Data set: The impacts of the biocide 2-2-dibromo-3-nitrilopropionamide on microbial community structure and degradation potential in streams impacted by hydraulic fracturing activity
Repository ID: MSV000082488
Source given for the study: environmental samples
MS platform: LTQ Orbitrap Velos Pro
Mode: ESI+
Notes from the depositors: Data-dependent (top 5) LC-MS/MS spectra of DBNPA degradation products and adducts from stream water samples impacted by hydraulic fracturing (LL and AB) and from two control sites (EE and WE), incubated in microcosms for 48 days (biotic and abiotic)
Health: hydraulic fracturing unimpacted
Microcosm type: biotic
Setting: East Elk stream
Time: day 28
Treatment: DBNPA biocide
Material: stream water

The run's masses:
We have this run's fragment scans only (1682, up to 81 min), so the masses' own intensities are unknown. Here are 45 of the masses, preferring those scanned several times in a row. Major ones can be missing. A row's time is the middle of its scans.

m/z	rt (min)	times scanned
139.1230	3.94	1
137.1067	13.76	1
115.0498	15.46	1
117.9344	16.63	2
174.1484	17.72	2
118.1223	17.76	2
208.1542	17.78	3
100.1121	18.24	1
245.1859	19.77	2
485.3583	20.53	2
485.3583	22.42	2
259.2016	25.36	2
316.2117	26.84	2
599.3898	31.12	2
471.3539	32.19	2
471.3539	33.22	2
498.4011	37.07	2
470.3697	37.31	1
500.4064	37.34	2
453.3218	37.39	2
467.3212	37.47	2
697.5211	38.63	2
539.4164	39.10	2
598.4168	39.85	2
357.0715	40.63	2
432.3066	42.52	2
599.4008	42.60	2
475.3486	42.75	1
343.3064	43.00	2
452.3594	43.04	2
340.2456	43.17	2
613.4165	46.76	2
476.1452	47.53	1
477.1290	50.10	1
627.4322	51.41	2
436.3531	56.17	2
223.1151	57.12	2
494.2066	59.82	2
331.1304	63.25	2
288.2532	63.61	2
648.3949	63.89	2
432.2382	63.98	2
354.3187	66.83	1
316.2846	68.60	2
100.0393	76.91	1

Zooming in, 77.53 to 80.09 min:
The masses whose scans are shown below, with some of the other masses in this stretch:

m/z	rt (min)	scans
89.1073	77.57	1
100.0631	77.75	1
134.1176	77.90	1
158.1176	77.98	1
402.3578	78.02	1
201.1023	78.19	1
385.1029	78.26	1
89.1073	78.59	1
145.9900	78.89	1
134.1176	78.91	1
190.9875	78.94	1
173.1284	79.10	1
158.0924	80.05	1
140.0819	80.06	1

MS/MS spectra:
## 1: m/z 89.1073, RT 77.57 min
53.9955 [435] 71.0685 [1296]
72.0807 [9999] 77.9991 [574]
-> C4H13N2+; most likely C4H12N2 as [M+H]+. No structure assigned. (p = 0.98).
Ranked candidates for C4H12N2 [M+H]+:
  Putrescine, NCCCCN, p=26%
  1,1-Dimethylethylenediamine, CN(C)CCN, p=6%
  not listed, p=68%
Peak assignments:
  72.0807: C4H10N+ loss of NH3

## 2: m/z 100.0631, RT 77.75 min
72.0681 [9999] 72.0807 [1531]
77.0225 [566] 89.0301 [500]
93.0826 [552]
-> Precursor loses CO to 72.0681. Formula: undetermined. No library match.

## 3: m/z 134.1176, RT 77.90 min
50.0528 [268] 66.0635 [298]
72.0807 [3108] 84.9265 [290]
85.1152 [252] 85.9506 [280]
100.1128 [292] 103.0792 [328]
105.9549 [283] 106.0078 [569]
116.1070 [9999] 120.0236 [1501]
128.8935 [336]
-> Tentative composition C6H16NO2+. This spectrum alone may not be enough to confirm it. (p = 0.84).
Peak assignments:
  72.0807: C4H10N+ loss of C2H6O2
  116.1070: C6H14NO+ loss of H2O

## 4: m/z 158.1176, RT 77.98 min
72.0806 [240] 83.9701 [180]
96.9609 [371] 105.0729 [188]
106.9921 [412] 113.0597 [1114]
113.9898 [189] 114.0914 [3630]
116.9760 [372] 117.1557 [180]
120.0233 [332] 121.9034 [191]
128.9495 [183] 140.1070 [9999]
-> Tentative composition C8H16NO2+. This spectrum alone may not be enough to confirm it. (p = 0.58).
Peak assignments:
  113.0597: C6H9O2+ loss of C2H7N
  114.0914: C6H12NO+ loss of C2H4O
  140.1070: C8H14NO+ loss of H2O

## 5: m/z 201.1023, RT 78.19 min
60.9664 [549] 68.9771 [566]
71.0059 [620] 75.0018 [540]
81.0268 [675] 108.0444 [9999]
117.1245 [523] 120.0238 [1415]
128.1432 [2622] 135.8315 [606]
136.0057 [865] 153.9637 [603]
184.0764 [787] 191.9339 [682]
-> [M+H]+ of C12H12N2O; best candidate, uncertain: 4,4`-Oxydianiline, Nc1ccc(Oc2ccc(N)cc2)cc1. This spectrum alone may not be enough to confirm it. (p = 0.65).
Ranked candidates for C12H12N2O [M+H]+:
  4,4`-Oxydianiline, Nc1ccc(Oc2ccc(N)cc2)cc1, p=65%
  not listed, p=35%
Peak assignments:
  108.0444: C6H6NO+ loss of C6H7N
  184.0764: C12H10NO+ loss of NH3

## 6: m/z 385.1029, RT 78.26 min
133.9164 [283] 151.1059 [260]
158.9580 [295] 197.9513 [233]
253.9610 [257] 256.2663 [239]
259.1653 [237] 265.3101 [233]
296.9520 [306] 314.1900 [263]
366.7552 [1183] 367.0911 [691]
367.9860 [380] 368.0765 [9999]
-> Precursor loses NH3 to 368.0765. Candidate ion formulas, none certain: C12H22N2O10P+, score 0.29. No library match.

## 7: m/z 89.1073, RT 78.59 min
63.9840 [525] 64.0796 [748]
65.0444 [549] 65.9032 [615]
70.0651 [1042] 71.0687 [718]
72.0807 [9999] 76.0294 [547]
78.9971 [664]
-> C4H13N2+; most likely C4H12N2 as [M+H]+. No structure assigned. (p = 0.95). Class: Organonitrogen compounds.
Ranked candidates for C4H12N2 [M+H]+:
  1,1-Dimethylethylenediamine, CN(C)CCN, p=7%
  Putrescine, NCCCCN, p=4%
  not listed, p=89%
Peak assignments:
  72.0807: C4H10N+ loss of NH3

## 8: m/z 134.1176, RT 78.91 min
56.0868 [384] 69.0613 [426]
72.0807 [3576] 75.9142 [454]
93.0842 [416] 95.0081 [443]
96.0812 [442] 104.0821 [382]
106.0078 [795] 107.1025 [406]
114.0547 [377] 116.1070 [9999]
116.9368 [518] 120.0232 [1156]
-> Tentative composition C6H16NO2+. This spectrum alone may not be enough to confirm it. (p = 0.84).
Peak assignments:
  72.0807: C4H10N+ loss of C2H6O2
  116.1070: C6H14NO+ loss of H2O

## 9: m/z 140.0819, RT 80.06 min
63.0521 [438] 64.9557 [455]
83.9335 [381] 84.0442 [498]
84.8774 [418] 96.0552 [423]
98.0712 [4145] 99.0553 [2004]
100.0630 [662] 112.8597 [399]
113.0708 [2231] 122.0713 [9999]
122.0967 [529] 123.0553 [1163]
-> C6H10N3O+; most likely C6H9N3O as [M+H]+. No structure assigned. (p = 0.95).
Peak assignments:
  84.0442: C4H6NO+ loss of C2H4N2
  96.0552: C4H6N3+ loss of C2H4O
  98.0712: C4H8N3+ loss of C2H2O
  99.0553: C4H7N2O+ loss of C2H3N
  113.0708: C5H9N2O+ loss of HCN
  122.0713: C6H8N3+ loss of H2O
  123.0553: C6H7N2O+ loss of NH3

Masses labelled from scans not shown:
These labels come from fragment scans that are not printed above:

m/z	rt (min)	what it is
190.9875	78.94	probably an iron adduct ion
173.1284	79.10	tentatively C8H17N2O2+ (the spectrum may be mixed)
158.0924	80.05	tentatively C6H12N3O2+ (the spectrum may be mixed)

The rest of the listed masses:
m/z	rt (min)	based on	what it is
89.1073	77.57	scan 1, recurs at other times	probably C4H12N2 [M+H]+ (perhaps background, or a peak's tail)
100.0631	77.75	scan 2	unknown
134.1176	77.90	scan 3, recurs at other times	tentatively C6H16NO2+ (perhaps background, or a peak's tail)
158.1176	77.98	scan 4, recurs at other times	tentatively C8H16NO2+ (perhaps background, or a peak's tail)
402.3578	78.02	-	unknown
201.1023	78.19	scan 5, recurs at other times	tentatively 4,4`-Oxydianiline, C12H12N2O [M+H]+, usually a lab contaminant (perhaps background, or a peak's tail)
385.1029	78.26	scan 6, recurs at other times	unknown (perhaps background, or a peak's tail)
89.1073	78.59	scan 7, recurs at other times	probably C4H12N2 [M+H]+ (perhaps background, or a peak's tail)
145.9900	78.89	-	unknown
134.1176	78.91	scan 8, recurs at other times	tentatively C6H16NO2+ (perhaps background, or a peak's tail)
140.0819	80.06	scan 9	probably C6H9N3O [M+H]+